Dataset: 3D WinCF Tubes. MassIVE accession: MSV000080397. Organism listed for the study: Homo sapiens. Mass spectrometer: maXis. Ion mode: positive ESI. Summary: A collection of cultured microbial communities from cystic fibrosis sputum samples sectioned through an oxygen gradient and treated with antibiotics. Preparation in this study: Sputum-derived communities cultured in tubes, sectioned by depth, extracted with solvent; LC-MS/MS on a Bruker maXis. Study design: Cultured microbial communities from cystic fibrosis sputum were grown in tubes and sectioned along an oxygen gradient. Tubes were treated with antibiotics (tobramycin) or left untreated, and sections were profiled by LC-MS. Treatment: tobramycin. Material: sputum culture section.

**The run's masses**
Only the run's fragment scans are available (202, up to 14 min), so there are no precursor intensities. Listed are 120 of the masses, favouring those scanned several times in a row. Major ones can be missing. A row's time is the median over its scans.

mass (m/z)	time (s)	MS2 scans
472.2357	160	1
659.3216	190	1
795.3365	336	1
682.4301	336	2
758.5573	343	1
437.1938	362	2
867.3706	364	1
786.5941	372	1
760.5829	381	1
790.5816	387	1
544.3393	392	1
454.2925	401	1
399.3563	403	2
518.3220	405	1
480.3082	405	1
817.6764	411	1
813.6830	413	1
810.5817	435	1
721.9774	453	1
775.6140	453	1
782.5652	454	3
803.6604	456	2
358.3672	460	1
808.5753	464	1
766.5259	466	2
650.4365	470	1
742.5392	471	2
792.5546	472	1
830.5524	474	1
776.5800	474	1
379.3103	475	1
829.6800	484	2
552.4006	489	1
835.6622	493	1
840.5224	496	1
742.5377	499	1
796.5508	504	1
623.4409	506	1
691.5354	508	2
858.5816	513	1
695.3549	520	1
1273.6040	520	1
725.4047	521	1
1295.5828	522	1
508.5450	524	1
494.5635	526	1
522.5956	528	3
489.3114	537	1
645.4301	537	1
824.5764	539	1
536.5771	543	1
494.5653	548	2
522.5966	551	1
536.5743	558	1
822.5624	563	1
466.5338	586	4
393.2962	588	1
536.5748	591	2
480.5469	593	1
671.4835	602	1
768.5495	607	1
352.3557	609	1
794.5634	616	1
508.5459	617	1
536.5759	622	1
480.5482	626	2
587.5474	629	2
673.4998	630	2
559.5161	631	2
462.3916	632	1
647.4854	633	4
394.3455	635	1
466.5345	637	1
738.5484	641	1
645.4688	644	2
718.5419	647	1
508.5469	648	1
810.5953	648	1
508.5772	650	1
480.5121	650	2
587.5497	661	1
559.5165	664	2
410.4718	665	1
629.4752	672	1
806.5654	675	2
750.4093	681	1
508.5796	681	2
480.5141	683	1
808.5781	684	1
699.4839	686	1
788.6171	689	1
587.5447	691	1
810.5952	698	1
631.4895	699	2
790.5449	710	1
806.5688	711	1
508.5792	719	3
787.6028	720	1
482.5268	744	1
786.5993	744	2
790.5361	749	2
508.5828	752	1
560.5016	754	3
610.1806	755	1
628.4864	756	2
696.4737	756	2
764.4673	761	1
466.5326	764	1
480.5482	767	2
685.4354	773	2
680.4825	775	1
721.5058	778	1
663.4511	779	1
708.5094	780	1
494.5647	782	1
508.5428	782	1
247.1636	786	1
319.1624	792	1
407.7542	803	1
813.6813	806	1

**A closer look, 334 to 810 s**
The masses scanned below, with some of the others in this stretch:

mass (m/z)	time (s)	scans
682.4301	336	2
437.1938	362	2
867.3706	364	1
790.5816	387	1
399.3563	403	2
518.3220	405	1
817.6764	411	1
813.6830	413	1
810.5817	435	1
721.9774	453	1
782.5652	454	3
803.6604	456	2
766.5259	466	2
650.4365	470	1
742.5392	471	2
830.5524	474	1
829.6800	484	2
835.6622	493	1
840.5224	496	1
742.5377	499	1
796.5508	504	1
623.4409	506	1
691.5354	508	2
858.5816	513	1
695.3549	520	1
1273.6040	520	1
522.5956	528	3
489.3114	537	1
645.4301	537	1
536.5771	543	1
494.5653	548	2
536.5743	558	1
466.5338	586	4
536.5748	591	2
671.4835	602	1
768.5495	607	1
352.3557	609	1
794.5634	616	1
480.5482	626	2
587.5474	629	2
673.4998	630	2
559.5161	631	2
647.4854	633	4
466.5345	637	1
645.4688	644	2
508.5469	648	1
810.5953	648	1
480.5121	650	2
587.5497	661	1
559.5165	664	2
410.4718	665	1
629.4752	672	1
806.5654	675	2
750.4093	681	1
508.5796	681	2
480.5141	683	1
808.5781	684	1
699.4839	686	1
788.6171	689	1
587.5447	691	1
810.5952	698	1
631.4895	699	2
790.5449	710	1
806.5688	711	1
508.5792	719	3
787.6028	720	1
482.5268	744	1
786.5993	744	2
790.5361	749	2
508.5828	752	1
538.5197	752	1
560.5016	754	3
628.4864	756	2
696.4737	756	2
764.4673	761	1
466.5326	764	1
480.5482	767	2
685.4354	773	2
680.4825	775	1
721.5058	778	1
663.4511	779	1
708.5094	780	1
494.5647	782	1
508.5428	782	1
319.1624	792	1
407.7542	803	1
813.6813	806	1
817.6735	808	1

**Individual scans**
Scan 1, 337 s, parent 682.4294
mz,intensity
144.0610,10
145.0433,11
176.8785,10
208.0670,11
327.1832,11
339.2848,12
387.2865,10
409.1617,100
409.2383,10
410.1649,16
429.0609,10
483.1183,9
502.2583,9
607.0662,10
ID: Ion formula probably C40H60NO8+.
Peak formulas, by exact mass: m/z 409.2383 C26H33O4+; m/z 409.1617 C24H25O6+; m/z 387.2865 C25H39O3+

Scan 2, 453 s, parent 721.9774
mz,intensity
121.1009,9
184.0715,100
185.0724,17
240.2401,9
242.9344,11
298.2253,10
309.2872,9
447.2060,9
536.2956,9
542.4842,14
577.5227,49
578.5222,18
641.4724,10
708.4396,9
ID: Unknown.

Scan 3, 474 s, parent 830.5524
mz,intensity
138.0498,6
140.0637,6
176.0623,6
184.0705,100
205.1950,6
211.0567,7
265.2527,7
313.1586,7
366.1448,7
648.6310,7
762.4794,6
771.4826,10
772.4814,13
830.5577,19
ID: Ion formula probably C44H81NO11P+.

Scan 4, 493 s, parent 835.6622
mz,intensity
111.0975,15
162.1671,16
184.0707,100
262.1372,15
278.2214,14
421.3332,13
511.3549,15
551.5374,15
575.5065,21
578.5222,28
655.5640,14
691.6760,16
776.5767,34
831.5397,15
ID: Ion formula probably C47H93N2NaO6P+. This ion alone may not settle the call.

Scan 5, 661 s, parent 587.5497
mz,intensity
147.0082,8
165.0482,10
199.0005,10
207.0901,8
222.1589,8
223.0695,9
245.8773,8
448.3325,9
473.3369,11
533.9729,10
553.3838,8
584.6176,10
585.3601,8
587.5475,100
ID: Ion formula C36H72N2NaO2+; adduct and structure open. This ion alone may not settle the call.

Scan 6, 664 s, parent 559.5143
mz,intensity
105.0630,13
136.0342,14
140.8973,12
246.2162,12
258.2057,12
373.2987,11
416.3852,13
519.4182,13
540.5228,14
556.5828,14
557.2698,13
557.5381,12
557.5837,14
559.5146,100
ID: Ion formula probably C34H68N2NaO2+. This ion alone may not settle the call.

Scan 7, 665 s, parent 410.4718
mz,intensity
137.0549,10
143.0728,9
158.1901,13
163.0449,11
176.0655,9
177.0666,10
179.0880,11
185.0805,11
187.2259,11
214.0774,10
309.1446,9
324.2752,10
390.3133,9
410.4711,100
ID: Ion formula probably C28H60N+. A better scan would help confirm this.

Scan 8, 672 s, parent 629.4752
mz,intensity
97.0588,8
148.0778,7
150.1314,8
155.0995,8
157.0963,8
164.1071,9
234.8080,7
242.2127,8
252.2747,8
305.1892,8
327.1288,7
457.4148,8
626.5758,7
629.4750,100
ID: Ion formula probably C37H66NaO6+. This ion alone may not settle the call.

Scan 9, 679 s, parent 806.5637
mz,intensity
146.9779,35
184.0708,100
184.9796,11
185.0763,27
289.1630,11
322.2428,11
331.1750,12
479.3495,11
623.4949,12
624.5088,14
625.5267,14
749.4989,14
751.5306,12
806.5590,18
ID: A weak lead: PC 38:6, C46H80NO8P, [M+H]+. A better scan would help confirm this.
Peak formulas, by exact mass: m/z 806.5590 C46H81NO8P+ (precursor); m/z 751.5306 C43H76O8P+ (C3H5N lost)

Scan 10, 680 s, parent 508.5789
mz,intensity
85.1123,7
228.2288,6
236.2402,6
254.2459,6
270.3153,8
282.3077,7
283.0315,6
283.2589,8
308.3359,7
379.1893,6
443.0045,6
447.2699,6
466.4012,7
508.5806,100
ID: Ion formula probably C35H74N+. A better scan would help confirm this.

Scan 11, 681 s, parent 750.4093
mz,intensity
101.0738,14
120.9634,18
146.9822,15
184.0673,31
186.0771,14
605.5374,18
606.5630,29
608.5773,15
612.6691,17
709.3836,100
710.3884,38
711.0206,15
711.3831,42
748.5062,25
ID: Unassigned.

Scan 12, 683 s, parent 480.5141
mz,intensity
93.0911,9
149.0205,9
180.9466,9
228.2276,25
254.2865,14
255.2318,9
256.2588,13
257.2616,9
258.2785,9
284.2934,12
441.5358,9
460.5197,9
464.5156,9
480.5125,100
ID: Ion formula probably C32H66NO+. A better scan would help confirm this.

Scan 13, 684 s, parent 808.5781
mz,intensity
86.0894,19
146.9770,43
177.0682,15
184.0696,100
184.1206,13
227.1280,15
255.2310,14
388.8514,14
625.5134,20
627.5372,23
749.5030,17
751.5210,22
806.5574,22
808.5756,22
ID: Ion formula probably C46H83NO8P+. A better scan would help confirm this.

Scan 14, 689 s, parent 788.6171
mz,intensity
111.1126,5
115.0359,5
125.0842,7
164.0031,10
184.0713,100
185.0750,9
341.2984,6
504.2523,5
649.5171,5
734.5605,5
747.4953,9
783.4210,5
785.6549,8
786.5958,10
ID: Probably PC 36:1, C44H86NO8P, as [M+H]+.
Peak formulas, by exact mass: m/z 649.5171 C36H74O7P+ (C8H13NO lost)

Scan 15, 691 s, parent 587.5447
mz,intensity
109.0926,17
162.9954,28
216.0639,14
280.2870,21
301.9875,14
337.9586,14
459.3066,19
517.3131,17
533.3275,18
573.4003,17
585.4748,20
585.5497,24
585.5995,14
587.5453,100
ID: Ion formula probably C36H72N2NaO2+. This ion alone may not settle the call. Some main peaks are unassigned, so the spectrum may be mixed.

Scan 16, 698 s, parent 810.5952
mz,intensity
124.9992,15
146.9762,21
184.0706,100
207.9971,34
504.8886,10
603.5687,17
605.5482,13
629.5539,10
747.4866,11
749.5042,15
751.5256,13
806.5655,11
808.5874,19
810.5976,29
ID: Ion formula probably C46H85NO8P+.

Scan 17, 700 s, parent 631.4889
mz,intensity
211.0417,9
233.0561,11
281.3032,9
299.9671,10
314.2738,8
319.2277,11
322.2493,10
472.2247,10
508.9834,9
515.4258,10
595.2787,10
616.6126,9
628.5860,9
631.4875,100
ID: Ion formula probably C39H67O6+. A better scan would help confirm this.

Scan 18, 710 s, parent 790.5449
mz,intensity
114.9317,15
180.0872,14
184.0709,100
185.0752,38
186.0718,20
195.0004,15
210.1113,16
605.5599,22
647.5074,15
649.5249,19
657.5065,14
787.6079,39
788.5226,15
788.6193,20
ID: Ion formula probably C45H77NO8P+. A better scan would help confirm this.

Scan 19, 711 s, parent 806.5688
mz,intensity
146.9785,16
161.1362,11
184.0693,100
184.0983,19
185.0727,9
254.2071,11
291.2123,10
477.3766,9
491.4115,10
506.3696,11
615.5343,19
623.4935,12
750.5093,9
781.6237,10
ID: Ion formula probably C46H81NO8P+.

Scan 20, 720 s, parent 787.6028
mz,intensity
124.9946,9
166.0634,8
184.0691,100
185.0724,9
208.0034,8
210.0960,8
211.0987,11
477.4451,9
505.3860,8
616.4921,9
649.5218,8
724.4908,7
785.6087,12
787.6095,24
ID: Ion formula probably C43H84N2O8P+. A better scan would help confirm this.

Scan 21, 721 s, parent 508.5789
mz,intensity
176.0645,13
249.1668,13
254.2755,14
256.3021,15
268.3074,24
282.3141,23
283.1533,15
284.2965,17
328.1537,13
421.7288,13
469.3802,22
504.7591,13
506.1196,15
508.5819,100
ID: Ion formula probably C35H74N+. A better scan would help confirm this. Some main peaks are unassigned, so the spectrum may be mixed.

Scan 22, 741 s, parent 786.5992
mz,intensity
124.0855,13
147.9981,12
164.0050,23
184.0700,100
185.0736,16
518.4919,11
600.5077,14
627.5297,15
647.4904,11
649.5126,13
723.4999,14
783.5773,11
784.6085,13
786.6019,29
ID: Ion formula probably C44H85NO8P+.

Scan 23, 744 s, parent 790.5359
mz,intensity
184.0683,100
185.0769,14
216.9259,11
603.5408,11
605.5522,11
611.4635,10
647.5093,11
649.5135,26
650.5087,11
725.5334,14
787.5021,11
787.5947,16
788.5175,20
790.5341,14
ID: Ion formula probably C45H77NO8P+.

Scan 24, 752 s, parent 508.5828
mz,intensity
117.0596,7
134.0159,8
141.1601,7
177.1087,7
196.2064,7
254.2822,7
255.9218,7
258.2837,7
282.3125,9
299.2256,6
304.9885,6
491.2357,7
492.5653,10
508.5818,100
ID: Ion formula probably C35H74N+. A better scan would help confirm this.

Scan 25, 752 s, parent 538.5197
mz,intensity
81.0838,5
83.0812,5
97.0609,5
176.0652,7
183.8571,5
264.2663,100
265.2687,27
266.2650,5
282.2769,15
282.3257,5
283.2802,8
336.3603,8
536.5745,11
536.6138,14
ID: Fragments are those of a ceramide. Mass fits Cer 18:1;O2/16:0, C34H67NO3, as [M+H]+. Double-bond positions are not determined.
Peak formulas, by exact mass: m/z 336.3603 C23H46N+; m/z 282.2769 C18H36NO+; m/z 264.2663 C18H34N+

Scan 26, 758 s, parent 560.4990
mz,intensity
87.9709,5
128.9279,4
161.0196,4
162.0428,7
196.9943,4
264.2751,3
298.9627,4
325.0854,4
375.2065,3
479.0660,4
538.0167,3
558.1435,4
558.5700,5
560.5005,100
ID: Elutes with scan 25, and the two masses fit one molecule, C34H67NO3, as [M+H]+ there and [M+Na]+ here. The ion is then C34H67NNaO3+.

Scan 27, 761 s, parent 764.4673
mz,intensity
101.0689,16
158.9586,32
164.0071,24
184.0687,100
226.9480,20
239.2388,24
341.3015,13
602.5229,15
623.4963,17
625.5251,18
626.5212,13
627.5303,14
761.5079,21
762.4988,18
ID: Ion formula probably C34H70NO17+. This spectrum alone may not be enough to confirm it. Some main peaks are unassigned, so the spectrum may be mixed.

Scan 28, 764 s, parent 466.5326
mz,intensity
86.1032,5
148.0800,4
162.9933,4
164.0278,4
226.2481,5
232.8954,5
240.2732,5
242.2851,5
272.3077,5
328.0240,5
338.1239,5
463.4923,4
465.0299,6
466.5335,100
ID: Ion formula probably C32H68N+. A better scan would help confirm this.

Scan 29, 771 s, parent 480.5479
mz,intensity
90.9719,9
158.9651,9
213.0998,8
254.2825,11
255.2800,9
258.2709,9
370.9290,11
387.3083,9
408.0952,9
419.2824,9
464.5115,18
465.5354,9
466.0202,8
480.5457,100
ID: Ion formula probably C33H70N+. A better scan would help confirm this.

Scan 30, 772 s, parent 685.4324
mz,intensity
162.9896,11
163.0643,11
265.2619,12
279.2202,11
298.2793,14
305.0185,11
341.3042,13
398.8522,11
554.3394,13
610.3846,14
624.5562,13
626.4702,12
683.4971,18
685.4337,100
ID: Ion formula probably C42H63NaO4P+. This ion alone may not settle the call.

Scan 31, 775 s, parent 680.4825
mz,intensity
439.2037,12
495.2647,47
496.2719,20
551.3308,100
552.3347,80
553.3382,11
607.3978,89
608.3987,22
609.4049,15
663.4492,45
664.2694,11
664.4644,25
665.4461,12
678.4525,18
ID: Likely Tris(2,4-di-tert-butylphenyl)phosphate, CC(C)(C)c1ccc(OP(=O)(Oc2ccc(C(C)(C)C)cc2C(C)(C)C)Oc2ccc(C(C)(C)C)cc2C(C)(C)C)c(C(C)(C)C)c1 (C42H63O4P, [M+NH4]+). Class: Organic phosphoric acids and derivatives.
Candidates for C42H63O4P [M+NH4]+, with the chance of each: Tris(2,4-di-tert-butylphenyl)phosphate, CC(C)(C)c1ccc(OP(=O)(Oc2ccc(C(C)(C)C)cc2C(C)(C)C)Oc2ccc(C(C)(C)C)cc2C(C)(C)C)c(C(C)(C)C)c1: 0.75; other: 0.25
Peak formulas, by exact mass: m/z 663.4492 C42H64O4P+ (NH3 lost); m/z 551.3308 C34H48O4P+ (C8H19N lost); m/z 495.2647 C30H40O4P+ (C12H27N lost); m/z 439.2037 C26H32O4P+

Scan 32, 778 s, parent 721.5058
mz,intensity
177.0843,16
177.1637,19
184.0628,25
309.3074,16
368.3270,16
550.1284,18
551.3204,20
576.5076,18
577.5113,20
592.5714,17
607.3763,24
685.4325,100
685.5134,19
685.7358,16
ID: Ion formula probably C44H70N2O4P+. This ion alone may not settle the call.

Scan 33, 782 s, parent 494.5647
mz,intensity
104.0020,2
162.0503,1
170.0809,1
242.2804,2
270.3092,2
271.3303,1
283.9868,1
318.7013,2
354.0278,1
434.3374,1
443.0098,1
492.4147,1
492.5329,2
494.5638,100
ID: Ion formula probably C34H72N+. A better scan would help confirm this.

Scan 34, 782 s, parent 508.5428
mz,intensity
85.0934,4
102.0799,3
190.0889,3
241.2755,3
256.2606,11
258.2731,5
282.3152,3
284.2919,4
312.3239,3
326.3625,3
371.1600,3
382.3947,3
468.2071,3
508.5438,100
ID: Ion formula probably C34H70NO+. A better scan would help confirm this.

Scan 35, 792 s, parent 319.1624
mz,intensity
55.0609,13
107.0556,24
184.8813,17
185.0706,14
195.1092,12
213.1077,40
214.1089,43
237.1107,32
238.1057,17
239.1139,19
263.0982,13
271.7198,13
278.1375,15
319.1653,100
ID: Losses from the precursor: C4H8 to 263.0982.

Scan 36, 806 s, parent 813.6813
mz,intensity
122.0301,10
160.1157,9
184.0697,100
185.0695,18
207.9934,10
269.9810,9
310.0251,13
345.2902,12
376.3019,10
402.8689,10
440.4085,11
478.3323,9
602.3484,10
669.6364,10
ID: Ion formula probably C47H94N2O6P+.

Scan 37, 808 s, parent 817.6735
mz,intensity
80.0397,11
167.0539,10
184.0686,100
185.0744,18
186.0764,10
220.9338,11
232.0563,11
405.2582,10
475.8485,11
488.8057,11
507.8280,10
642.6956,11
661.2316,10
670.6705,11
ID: Ion formula probably C46H94N2O7P+. A better scan would help confirm this.

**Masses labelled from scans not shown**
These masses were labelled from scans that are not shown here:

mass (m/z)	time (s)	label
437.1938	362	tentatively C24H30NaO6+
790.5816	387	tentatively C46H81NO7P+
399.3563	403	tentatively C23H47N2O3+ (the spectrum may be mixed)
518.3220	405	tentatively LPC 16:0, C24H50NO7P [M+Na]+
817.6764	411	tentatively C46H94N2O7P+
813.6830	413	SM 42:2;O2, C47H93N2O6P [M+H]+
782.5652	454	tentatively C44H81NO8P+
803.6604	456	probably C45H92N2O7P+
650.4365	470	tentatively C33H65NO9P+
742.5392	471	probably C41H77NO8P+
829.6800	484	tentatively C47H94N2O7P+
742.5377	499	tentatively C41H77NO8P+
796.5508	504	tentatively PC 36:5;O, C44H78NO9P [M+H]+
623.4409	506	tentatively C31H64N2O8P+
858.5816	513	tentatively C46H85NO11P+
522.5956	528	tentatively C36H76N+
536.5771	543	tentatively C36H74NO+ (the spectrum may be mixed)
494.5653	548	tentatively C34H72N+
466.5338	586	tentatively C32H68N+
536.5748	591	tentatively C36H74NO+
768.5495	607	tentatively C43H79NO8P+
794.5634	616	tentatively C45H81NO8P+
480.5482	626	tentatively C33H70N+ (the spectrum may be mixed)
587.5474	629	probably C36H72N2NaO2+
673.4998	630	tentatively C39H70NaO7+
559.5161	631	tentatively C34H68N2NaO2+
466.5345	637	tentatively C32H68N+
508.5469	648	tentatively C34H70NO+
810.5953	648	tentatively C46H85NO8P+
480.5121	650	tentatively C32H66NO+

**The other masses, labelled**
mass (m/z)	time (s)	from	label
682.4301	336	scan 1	tentatively C40H60NO8+
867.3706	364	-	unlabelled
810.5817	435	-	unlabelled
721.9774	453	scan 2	unlabelled
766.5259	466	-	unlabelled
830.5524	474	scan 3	tentatively C44H81NO11P+
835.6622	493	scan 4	tentatively C47H93N2NaO6P+
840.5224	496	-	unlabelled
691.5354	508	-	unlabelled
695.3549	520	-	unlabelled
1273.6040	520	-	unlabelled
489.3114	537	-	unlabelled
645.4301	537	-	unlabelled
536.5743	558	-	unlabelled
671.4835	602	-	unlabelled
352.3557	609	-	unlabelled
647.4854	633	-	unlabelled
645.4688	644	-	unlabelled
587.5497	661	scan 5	probably C36H72N2NaO2+
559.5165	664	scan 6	tentatively C34H68N2NaO2+
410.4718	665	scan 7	tentatively C28H60N+
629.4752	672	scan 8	tentatively C37H66NaO6+
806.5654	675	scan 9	tentatively PC 38:6, C46H80NO8P [M+H]+
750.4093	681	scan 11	unlabelled
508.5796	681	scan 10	tentatively C35H74N+
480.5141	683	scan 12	tentatively C32H66NO+
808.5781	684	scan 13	tentatively C46H83NO8P+
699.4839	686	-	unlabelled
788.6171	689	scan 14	likely PC 36:1, C44H86NO8P [M+H]+
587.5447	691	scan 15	tentatively C36H72N2NaO2+ (the spectrum may be mixed)
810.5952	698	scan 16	tentatively C46H85NO8P+
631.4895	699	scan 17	tentatively C39H67O6+
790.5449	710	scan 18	tentatively C45H77NO8P+
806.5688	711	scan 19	tentatively C46H81NO8P+
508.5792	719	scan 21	tentatively C35H74N+ (the spectrum may be mixed)
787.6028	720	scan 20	tentatively C43H84N2O8P+
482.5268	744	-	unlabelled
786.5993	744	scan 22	tentatively C44H85NO8P+
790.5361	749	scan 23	tentatively C45H77NO8P+
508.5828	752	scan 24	tentatively C35H74N+
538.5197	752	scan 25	Cer 18:1;O2/16:0, C34H67NO3 [M+H]+
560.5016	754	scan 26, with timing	probably [M+Na]+ of the molecule that gives 538.5197 (Cer 18:1;O2/16:0)
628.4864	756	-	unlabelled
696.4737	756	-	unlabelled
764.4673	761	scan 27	tentatively C34H70NO17+ (the spectrum may be mixed)
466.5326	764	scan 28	tentatively C32H68N+
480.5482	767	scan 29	tentatively C33H70N+
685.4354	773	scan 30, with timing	probably [M+Na]+ of the molecule that gives 680.4825 (likely Tris(2,4-di-tert-butylphenyl)phosphate), usually a lab contaminant
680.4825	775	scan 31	likely Tris(2,4-di-tert-butylphenyl)phosphate, C42H63O4P [M+NH4]+, usually a lab contaminant
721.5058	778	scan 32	tentatively C44H70N2O4P+
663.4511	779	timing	probably [M+H]+ of the molecule that gives 680.4825 (likely Tris(2,4-di-tert-butylphenyl)phosphate), usually a lab contaminant
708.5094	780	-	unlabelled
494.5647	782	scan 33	tentatively C34H72N+
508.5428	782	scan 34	tentatively C34H70NO+
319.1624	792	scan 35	unlabelled
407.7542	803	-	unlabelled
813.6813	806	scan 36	tentatively C47H94N2O6P+
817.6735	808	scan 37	tentatively C46H94N2O7P+

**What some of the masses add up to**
- At 752 s, 2 masses probably come from one molecule, Cer 18:1;O2/16:0 (C34H67NO3): 538.5197 [M+H]+ and 560.5016 [M+Na]+.
- At 775 s, 3 masses probably come from one molecule, likely Tris(2,4-di-tert-butylphenyl)phosphate (C42H63O4P), usually a lab contaminant: 680.4825 [M+NH4]+, 663.4511 [M+H]+ and 685.4354 [M+Na]+.